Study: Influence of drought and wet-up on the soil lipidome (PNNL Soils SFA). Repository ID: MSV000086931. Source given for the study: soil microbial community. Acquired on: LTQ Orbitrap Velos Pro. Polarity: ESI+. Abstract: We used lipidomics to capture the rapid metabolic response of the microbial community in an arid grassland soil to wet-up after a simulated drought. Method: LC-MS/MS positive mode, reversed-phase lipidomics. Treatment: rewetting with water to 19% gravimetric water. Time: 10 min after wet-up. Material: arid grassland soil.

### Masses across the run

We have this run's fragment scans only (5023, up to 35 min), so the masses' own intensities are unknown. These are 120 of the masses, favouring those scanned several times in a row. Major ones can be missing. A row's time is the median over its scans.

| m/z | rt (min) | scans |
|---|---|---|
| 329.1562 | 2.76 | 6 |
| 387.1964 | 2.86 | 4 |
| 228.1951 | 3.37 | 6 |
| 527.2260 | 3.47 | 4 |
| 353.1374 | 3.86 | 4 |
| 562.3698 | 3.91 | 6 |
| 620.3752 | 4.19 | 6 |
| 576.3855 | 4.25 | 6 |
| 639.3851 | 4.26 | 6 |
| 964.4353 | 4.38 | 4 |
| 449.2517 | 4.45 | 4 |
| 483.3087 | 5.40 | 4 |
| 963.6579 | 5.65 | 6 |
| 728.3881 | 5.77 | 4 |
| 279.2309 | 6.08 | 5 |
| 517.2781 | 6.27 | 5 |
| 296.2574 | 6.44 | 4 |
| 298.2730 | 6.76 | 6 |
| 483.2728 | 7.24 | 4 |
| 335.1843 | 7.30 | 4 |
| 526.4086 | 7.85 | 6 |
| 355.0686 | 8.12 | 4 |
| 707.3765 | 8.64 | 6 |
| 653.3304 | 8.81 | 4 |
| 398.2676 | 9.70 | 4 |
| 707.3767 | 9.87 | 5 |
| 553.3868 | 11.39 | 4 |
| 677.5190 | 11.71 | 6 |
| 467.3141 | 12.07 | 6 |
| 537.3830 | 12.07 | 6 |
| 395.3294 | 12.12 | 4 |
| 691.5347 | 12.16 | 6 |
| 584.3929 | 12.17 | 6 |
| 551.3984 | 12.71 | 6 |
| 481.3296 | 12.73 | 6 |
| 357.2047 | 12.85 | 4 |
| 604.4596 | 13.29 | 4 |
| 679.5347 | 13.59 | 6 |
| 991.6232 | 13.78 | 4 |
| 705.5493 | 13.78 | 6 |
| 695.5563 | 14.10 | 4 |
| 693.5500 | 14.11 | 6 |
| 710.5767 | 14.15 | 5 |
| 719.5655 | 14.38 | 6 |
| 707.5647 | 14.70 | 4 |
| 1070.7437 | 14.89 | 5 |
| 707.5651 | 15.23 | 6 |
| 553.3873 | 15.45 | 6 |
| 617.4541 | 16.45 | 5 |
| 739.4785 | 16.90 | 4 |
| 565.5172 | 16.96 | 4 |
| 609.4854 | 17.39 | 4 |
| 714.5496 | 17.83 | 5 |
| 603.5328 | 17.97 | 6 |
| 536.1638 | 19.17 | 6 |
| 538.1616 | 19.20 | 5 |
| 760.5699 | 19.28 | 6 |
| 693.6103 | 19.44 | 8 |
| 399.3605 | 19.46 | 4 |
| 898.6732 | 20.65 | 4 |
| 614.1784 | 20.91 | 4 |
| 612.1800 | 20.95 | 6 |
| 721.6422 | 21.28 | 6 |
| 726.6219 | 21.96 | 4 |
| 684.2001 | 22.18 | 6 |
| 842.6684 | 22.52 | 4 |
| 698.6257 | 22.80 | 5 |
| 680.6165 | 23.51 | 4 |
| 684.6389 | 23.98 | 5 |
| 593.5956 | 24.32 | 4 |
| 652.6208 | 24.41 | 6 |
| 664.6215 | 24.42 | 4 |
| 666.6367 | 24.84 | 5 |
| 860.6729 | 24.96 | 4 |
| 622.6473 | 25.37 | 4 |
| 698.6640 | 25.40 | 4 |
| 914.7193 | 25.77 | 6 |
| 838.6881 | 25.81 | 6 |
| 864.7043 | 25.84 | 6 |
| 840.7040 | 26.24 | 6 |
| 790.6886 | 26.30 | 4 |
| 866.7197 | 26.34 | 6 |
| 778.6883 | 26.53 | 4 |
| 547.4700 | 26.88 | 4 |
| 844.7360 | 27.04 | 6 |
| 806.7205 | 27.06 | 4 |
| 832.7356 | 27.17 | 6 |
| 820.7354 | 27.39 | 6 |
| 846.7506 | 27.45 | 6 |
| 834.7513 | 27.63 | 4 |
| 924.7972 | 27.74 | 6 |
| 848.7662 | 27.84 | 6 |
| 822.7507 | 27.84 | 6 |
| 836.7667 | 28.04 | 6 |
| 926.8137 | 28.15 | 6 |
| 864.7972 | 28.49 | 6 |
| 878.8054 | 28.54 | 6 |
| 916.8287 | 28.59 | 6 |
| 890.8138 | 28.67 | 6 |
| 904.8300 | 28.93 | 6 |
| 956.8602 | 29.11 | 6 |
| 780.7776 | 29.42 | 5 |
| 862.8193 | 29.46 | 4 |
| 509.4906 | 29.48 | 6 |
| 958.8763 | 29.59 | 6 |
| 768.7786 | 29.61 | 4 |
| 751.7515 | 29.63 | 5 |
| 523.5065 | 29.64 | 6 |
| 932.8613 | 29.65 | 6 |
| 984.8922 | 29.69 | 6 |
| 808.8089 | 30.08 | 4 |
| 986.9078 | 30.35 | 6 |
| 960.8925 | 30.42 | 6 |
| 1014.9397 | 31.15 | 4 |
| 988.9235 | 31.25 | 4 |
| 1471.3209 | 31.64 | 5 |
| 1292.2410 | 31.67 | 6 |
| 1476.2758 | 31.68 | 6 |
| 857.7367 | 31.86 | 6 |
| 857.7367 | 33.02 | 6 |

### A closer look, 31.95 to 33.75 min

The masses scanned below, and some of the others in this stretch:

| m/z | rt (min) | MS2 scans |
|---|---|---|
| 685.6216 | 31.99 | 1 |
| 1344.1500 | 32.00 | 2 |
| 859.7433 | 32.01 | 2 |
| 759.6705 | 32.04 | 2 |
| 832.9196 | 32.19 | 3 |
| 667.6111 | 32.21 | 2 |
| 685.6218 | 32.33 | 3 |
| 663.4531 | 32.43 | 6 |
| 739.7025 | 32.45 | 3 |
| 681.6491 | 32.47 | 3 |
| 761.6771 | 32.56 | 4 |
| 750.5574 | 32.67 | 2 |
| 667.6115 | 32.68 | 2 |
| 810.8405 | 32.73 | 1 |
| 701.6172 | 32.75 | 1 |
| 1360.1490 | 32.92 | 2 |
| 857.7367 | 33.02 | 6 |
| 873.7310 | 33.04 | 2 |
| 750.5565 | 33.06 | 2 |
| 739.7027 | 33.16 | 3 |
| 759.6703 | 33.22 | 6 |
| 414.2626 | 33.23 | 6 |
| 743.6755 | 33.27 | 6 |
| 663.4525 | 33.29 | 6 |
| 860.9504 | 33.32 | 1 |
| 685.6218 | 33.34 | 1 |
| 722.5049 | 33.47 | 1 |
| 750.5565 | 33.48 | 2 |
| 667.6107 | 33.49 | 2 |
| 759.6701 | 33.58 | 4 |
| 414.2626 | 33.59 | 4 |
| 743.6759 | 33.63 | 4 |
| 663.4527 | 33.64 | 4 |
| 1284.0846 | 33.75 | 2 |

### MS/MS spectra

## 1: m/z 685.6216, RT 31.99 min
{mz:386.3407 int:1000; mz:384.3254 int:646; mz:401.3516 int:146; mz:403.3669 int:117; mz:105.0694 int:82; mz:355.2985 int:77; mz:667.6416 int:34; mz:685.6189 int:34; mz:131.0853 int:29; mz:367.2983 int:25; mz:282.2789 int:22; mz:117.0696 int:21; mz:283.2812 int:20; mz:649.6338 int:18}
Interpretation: Ion formula probably C44H81N2O3+.
Peak formulas, by exact mass: 685.6189 C44H81N2O3+ precursor; 403.3669 C26H47N2O+; 401.3516 C26H45N2O+; 386.3407 C26H44NO+; 384.3254 C26H42NO+; 355.2985 C25H39O+; 105.0694 C8H9+
Structure candidates for C44H80N2O3 [M+H]+, most likely first: CCCCCCCCCCCCCCCCCC(=O)NCc1cccc(CNC(=O)CCCCCCCCCCC(O)CCCCCC)c1: 15%; CCCCCCCCCCCCCCCCCC(=O)NCc1ccc(CNC(=O)CCCCCCCCCCC(O)CCCCCC)cc1 (in silico): 4%; something else: 81%

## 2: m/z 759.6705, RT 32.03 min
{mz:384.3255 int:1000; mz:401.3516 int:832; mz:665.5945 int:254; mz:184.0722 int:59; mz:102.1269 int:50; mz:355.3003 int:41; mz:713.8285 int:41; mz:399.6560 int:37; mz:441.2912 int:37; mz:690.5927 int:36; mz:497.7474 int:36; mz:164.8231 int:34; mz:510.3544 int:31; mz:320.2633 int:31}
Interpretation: Fragments with one fitting formula: 102.1269 C6H16N+. Tentative formulas, best first: C44H92N2O5P+, score 0.19. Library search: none.

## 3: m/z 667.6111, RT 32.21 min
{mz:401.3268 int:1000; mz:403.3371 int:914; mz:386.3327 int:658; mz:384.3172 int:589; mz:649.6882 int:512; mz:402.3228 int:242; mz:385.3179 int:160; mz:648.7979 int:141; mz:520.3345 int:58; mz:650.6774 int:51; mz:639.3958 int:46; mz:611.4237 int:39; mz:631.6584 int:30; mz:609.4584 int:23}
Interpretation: Ion formula probably C44H79N2O2+. This scan alone may not settle the call.

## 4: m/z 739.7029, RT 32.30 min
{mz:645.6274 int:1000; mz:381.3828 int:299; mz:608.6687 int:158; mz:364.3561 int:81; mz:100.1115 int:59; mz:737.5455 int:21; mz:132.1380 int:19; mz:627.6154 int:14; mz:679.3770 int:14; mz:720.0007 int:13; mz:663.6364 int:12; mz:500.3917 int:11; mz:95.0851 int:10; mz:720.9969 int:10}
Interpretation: Tentative formulas, best first: C49H91N2O2+, score 0.76. If C49H91N2O2+: assigned product ions: 645.6274 C42H81N2O2+, 608.6687 C41H86NO+, 381.3828 C24H49N2O+, 364.3561 C24H46NO+, 100.1115 C6H14N+. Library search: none.

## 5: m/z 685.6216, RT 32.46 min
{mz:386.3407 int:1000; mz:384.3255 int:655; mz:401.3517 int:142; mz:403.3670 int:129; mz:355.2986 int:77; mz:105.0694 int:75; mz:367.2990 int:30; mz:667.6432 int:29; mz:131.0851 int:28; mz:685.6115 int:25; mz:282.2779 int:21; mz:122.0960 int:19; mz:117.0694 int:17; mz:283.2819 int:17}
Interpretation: Ion formula probably C44H81N2O3+.
Peak formulas, by exact mass: 403.3670 C26H47N2O+; 401.3517 C26H45N2O+; 386.3407 C26H44NO+; 384.3255 C26H42NO+; 355.2986 C25H39O+; 105.0694 C8H9+
Structure candidates for C44H80N2O3 [M+H]+, most likely first: CCCCCCCCCCCCCCCCCC(=O)NCc1cccc(CNC(=O)CCCCCCCCCCC(O)CCCCCC)c1: 15%; CCCCCCCCCCCCCCCCCC(=O)NCc1ccc(CNC(=O)CCCCCCCCCCC(O)CCCCCC)cc1 (in silico): 4%; something else: 81%

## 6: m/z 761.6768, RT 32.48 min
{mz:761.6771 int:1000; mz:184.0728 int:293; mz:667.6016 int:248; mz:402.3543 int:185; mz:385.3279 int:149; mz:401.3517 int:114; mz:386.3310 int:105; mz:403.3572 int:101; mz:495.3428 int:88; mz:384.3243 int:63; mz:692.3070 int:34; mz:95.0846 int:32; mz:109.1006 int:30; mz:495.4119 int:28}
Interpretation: Fragments with one fitting formula: 109.1006 C8H13+, 95.0846 C7H11+. No formula scored well. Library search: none.

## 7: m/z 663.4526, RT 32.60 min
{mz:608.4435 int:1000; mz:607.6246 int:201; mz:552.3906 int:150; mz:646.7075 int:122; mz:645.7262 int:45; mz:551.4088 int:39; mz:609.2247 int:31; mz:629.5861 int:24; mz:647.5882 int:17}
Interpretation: Ion formula C42H64O4P+; adduct and structure open. This scan alone may not settle the call. Much of the strong signal is not assigned to this ion.

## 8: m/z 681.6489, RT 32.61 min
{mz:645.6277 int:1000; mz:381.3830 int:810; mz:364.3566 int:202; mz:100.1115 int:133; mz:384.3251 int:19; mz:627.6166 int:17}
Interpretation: Tentatively CCCCCCC(O)CCCCCCCCCCC(=O)NCCCCCCNC(=O)CCCCCCCCCCC(O)CCCCCC or a related isomer (C42H84N2O4, [M+H]+). Class: Fatty Acyls.
Peak formulas, by exact mass: 645.6277 C42H81N2O2+; 381.3830 C24H49N2O+; 364.3566 C24H46NO+; 100.1115 C6H14N+

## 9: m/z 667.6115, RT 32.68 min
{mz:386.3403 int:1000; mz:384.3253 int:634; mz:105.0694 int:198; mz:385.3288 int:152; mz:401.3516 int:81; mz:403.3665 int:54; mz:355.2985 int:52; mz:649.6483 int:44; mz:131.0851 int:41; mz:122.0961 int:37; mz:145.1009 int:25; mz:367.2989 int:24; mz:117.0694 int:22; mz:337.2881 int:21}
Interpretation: Likely formula C44H78N2O2 ([M+H]+, ion C44H79N2O2+).
Peak formulas, by exact mass: 403.3665 C26H47N2O+; 401.3516 C26H45N2O+; 386.3403 C26H44NO+; 384.3253 C26H42NO+; 355.2985 C25H39O+; 131.0851 C10H11+; 105.0694 C8H9+
Structure candidates for C44H78N2O2 [M+H]+, most likely first: CCCCCCCCC=CCCCCCCCC(=O)NCc1cccc(CNC(=O)CCCCCCCCCCCCCCCCC)c1 (in silico): 11%; CCCCCCCCC=CCCCCCCCC(=O)NCc1ccc(CNC(=O)CCCCCCCCCCCCCCCCC)cc1 (in silico): 6%; something else: 83%

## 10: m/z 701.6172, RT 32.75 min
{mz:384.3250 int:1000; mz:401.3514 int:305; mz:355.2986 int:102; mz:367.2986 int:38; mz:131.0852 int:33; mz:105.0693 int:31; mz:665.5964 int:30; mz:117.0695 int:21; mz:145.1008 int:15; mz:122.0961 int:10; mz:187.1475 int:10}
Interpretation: Tentatively CCCCCCC(O)CCCCCCCCCCC(=O)NCc1cccc(CNC(=O)CCCCCCCCCCC(O)CCCCCC)c1 or a related isomer (C44H80N2O4, [M+H]+). Class: Fatty Acyls.
Peak formulas, by exact mass: 401.3514 C26H45N2O+; 384.3250 C26H42NO+; 355.2986 C25H39O+

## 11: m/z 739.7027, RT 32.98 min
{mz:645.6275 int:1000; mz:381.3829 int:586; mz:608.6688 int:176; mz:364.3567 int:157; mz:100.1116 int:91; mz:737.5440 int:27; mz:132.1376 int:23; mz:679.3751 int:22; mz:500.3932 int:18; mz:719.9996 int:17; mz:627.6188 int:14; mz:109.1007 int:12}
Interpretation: Tentative formulas, best first: C49H91N2O2+, score 0.74. If C49H91N2O2+: assigned product ions: 645.6275 C42H81N2O2+, 608.6688 C41H86NO+, 381.3829 C24H49N2O+, 364.3567 C24H46NO+, 100.1116 C6H14N+. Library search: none.

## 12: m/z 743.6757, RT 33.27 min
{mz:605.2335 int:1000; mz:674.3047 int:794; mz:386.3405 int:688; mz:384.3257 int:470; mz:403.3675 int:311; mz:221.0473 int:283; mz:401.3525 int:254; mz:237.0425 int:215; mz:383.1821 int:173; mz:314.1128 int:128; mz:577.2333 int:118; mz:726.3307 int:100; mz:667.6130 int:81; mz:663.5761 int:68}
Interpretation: Ion formula C49H88N2NaO+; adduct and structure open. This scan alone may not settle the call.

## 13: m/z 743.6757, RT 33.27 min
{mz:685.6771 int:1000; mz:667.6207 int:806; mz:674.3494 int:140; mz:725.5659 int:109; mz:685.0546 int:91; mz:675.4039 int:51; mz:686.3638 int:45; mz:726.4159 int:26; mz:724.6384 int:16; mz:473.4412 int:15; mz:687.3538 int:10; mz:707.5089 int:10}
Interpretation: Ion formula C49H88N2NaO+; adduct and structure open. This scan alone may not settle the call. Much of the strong signal is not assigned to this ion.

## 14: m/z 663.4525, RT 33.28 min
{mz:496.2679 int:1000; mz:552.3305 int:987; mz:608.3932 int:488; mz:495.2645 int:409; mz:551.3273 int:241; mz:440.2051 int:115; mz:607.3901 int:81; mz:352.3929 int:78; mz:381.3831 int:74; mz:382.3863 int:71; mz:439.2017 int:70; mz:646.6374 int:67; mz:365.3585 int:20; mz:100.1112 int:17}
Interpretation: Ion formula C42H64O4P+; adduct and structure open. Much of the strong signal is not assigned to this ion.

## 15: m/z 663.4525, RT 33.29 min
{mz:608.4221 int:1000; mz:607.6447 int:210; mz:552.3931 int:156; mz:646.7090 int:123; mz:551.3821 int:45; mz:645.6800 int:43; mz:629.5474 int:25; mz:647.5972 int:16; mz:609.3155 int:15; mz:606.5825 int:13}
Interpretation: Ion formula C42H64O4P+; adduct and structure open. This scan alone may not settle the call.

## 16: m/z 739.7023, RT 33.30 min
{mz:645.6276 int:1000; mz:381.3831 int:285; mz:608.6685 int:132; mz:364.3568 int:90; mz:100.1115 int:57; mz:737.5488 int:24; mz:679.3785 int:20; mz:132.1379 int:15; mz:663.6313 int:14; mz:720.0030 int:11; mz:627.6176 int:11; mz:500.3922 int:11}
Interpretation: Tentative formulas, best first: C49H91N2O2+, score 0.60. If C49H91N2O2+: peaks explained: 645.6276 C42H81N2O2+, 608.6685 C41H86NO+, 381.3831 C24H49N2O+, 364.3568 C24H46NO+, 100.1115 C6H14N+. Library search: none.

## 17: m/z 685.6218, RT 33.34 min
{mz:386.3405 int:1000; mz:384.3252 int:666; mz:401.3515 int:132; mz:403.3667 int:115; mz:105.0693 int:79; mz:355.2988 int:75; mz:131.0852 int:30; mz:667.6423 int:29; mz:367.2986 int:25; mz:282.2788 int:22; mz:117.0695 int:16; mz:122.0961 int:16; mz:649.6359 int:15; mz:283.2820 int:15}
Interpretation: Ion formula probably C44H81N2O3+.
Peak formulas, by exact mass: 403.3667 C26H47N2O+; 401.3515 C26H45N2O+; 386.3405 C26H44NO+; 384.3252 C26H42NO+; 355.2988 C25H39O+; 105.0693 C8H9+
Structure candidates for C44H80N2O3 [M+H]+, most likely first: CCCCCCCCCCCCCCCCCC(=O)NCc1cccc(CNC(=O)CCCCCCCCCCC(O)CCCCCC)c1: 15%; CCCCCCCCCCCCCCCCCC(=O)NCc1ccc(CNC(=O)CCCCCCCCCCC(O)CCCCCC)cc1 (in silico): 4%; something else: 81%

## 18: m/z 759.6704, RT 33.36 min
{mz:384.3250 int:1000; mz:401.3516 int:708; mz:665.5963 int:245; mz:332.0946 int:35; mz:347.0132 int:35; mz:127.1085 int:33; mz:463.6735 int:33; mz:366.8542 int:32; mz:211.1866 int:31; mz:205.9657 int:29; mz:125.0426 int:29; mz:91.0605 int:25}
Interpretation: Tentative formulas, best first: C44H92N2O5P+, score 0.13. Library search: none.

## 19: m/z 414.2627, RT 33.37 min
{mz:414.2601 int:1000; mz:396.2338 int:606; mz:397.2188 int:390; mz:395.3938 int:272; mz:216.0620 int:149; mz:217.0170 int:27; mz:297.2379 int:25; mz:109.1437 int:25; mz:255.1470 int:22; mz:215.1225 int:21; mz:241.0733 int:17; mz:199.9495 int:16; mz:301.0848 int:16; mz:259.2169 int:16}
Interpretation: Ion formula C25H36NO4+; adduct and structure open. This scan alone may not settle the call. Much of the strong signal is not assigned to this ion.

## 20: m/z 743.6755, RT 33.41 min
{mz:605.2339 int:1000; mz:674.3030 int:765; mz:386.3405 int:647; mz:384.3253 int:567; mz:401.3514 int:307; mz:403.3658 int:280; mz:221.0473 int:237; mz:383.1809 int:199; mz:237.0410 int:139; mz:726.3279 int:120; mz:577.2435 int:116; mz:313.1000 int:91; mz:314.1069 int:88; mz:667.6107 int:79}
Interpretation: Ion formula probably C49H88N2NaO+. This scan alone may not settle the call.

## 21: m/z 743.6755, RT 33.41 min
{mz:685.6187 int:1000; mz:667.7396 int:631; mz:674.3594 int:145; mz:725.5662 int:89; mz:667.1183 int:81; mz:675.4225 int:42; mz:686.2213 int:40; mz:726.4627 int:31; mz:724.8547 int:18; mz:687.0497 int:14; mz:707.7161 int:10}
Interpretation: Ion formula probably C49H88N2NaO+. This scan alone may not settle the call.

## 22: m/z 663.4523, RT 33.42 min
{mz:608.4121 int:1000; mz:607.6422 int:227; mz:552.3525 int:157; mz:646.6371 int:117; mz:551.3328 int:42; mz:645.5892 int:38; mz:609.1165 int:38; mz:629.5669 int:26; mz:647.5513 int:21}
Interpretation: Likely Tris(2,4-di-tert-butylphenyl)phosphate, CC(C)(C)c1ccc(OP(=O)(Oc2ccc(C(C)(C)C)cc2C(C)(C)C)Oc2ccc(C(C)(C)C)cc2C(C)(C)C)c(C(C)(C)C)c1 (C42H63O4P, [M+H]+). Class: Organic phosphoric acids and derivatives. This scan alone may not settle the call.
Structure candidates for C42H63O4P [M+H]+, most likely first: Tris(2,4-di-tert-butylphenyl)phosphate, CC(C)(C)c1ccc(OP(=O)(Oc2ccc(C(C)(C)C)cc2C(C)(C)C)Oc2ccc(C(C)(C)C)cc2C(C)(C)C)c(C(C)(C)C)c1: 77%; something else: 23%

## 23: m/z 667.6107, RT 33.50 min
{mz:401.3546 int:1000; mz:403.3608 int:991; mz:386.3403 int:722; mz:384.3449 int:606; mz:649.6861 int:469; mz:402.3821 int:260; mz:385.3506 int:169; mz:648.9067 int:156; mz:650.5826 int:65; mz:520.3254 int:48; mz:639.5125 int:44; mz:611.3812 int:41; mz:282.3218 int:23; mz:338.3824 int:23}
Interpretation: Ion formula probably C44H79N2O2+.

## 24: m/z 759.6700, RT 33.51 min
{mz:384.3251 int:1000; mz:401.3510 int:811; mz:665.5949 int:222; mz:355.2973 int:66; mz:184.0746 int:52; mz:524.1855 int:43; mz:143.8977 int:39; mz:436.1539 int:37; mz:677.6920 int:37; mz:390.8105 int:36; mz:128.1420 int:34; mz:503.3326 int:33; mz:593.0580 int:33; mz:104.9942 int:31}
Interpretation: Tentative formulas, best first: C44H92N2O5P+, score 0.25; C51H87N2O2+, score 0.13. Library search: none.

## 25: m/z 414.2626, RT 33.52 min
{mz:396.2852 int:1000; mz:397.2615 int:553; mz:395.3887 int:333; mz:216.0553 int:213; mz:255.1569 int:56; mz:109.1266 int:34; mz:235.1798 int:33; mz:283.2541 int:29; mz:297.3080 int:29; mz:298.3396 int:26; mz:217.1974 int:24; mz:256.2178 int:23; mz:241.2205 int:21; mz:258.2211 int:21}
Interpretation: Ion formula C25H36NO4+; adduct and structure open. This scan alone may not settle the call.

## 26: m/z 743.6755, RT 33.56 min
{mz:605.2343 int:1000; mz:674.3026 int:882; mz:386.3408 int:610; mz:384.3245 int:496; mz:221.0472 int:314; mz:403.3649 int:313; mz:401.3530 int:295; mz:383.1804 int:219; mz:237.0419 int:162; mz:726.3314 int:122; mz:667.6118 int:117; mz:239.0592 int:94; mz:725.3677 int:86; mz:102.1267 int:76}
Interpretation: Ion formula probably C49H88N2NaO+. This scan alone may not settle the call.

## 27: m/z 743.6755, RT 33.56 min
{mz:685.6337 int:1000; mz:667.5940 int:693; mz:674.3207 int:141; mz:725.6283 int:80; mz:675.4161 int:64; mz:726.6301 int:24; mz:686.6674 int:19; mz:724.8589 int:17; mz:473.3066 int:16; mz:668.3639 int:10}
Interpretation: Ion formula probably C49H88N2NaO+. This scan alone may not settle the call.
Peak formulas, by exact mass: 685.6337 C46H82N2Na+

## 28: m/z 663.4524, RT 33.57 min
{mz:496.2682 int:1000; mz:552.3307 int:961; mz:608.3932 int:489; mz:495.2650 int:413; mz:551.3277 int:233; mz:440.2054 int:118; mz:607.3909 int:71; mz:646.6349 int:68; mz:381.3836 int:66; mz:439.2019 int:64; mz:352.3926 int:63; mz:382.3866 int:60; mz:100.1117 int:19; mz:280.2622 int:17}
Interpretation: Ion formula C42H64O4P+; adduct and structure open. Much of the strong signal is not assigned to this ion.

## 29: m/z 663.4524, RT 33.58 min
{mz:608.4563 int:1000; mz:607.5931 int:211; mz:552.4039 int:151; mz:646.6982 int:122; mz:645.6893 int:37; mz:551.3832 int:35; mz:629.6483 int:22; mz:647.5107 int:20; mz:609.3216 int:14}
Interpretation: Ion formula C42H64O4P+; adduct and structure open. This scan alone may not settle the call. Much of the strong signal is not assigned to this ion.

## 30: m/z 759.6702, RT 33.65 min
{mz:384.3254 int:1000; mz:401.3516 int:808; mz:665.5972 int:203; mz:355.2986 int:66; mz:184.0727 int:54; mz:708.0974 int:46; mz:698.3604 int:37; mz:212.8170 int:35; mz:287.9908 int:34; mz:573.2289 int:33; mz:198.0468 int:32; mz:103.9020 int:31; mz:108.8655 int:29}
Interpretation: Tentative formulas, best first: C44H92N2O5P+, score 0.26. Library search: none.

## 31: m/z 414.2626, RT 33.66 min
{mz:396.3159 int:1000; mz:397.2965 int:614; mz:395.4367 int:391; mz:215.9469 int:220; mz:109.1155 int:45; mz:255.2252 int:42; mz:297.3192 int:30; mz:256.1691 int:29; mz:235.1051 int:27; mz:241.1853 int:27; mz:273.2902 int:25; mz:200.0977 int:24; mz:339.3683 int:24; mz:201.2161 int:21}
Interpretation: Ion formula C25H36NO4+; adduct and structure open. This scan alone may not settle the call. Much of the strong signal is not assigned to this ion.

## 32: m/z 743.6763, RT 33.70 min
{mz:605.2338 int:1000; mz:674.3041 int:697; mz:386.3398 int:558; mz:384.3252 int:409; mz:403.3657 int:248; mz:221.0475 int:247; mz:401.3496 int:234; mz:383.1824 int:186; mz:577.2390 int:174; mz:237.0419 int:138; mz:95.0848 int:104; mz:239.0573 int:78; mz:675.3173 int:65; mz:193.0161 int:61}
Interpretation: Ion formula probably C49H88N2NaO+. This scan alone may not settle the call.

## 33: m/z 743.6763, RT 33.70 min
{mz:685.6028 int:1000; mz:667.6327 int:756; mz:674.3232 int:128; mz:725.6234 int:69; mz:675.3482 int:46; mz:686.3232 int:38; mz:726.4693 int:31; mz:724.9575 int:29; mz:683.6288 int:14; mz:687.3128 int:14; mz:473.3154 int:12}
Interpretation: Ion formula probably C49H88N2NaO+. This scan alone may not settle the call.

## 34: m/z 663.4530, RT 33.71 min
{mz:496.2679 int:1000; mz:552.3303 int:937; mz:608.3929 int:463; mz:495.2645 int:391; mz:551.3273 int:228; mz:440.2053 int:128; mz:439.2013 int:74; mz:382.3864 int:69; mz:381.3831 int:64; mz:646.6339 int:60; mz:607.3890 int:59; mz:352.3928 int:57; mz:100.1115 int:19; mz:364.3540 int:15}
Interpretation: Ion formula C42H64O4P+; adduct and structure open. Much of the strong signal is not assigned to this ion.

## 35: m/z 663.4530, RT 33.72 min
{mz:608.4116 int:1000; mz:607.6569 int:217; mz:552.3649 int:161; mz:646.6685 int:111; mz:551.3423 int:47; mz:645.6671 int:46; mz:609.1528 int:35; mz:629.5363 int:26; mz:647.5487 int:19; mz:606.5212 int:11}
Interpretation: Likely Tris(2,4-di-tert-butylphenyl)phosphate, CC(C)(C)c1ccc(OP(=O)(Oc2ccc(C(C)(C)C)cc2C(C)(C)C)Oc2ccc(C(C)(C)C)cc2C(C)(C)C)c(C(C)(C)C)c1 (C42H63O4P, [M+H]+). Class: Organic phosphoric acids and derivatives. This scan alone may not settle the call.
Structure candidates for C42H63O4P [M+H]+, most likely first: Tris(2,4-di-tert-butylphenyl)phosphate, CC(C)(C)c1ccc(OP(=O)(Oc2ccc(C(C)(C)C)cc2C(C)(C)C)Oc2ccc(C(C)(C)C)cc2C(C)(C)C)c(C(C)(C)C)c1: 77%; something else: 23%

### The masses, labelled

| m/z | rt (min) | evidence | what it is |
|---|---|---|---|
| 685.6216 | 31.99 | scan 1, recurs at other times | tentatively C44H81N2O3+ (perhaps background, or a peak's tail) |
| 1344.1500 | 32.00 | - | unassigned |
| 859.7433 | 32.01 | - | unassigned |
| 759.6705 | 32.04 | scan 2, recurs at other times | unassigned (perhaps background, or a peak's tail) |
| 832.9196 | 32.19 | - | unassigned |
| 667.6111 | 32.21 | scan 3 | tentatively C44H79N2O2+ |
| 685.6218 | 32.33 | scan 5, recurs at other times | tentatively C44H81N2O3+ (perhaps background, or a peak's tail) |
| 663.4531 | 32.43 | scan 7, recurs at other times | probably C42H64O4P+ (the spectrum may be mixed) (perhaps background, or a peak's tail) |
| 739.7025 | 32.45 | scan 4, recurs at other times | unassigned (perhaps background, or a peak's tail) |
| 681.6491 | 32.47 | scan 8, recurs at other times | tentatively CCCCCCC(O)CCCCCCCCCCC(=O)NCCCCCCNC(=O)CCCCCCCCCCC(O)CCCCCC or an isomer, C42H84N2O4 [M+H]+, usually a lab contaminant (perhaps background, or a peak's tail) |
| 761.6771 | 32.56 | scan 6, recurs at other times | unassigned (perhaps background, or a peak's tail) |
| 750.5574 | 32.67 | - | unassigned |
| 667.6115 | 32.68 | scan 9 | probably C44H78N2O2 [M+H]+ |
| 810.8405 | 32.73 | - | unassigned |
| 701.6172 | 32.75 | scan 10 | tentatively CCCCCCC(O)CCCCCCCCCCC(=O)NCc1cccc(CNC(=O)CCCCCCCCCCC(O)CCCCCC)c1 or an isomer, C44H80N2O4 [M+H]+, usually a lab contaminant |
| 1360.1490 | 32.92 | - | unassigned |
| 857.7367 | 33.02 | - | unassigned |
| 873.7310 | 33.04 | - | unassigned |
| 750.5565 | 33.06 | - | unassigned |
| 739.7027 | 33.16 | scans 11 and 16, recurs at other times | unassigned (perhaps background, or a peak's tail) |
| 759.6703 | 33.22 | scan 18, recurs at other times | unassigned (perhaps background, or a peak's tail) |
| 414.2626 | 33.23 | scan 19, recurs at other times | probably C25H36NO4+ (the spectrum may be mixed) (perhaps background, or a peak's tail) |
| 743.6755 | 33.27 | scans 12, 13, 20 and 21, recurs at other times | probably C49H88N2NaO+ (perhaps background, or a peak's tail) |
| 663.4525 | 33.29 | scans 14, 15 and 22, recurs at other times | likely Tris(2,4-di-tert-butylphenyl)phosphate, C42H63O4P [M+H]+, usually a lab contaminant (perhaps background, or a peak's tail) |
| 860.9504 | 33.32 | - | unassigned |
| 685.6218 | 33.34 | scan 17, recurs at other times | tentatively C44H81N2O3+ (perhaps background, or a peak's tail) |
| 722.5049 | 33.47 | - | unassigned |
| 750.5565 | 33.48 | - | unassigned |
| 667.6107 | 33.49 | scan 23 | tentatively C44H79N2O2+ |
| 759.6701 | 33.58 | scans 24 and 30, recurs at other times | unassigned (perhaps background, or a peak's tail) |
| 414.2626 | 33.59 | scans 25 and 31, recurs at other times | probably C25H36NO4+ (perhaps background, or a peak's tail) |
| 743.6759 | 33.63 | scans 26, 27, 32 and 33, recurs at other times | tentatively C49H88N2NaO+ (perhaps background, or a peak's tail) |
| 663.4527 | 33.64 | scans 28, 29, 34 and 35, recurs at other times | likely Tris(2,4-di-tert-butylphenyl)phosphate, C42H63O4P [M+H]+, usually a lab contaminant (perhaps background, or a peak's tail) |
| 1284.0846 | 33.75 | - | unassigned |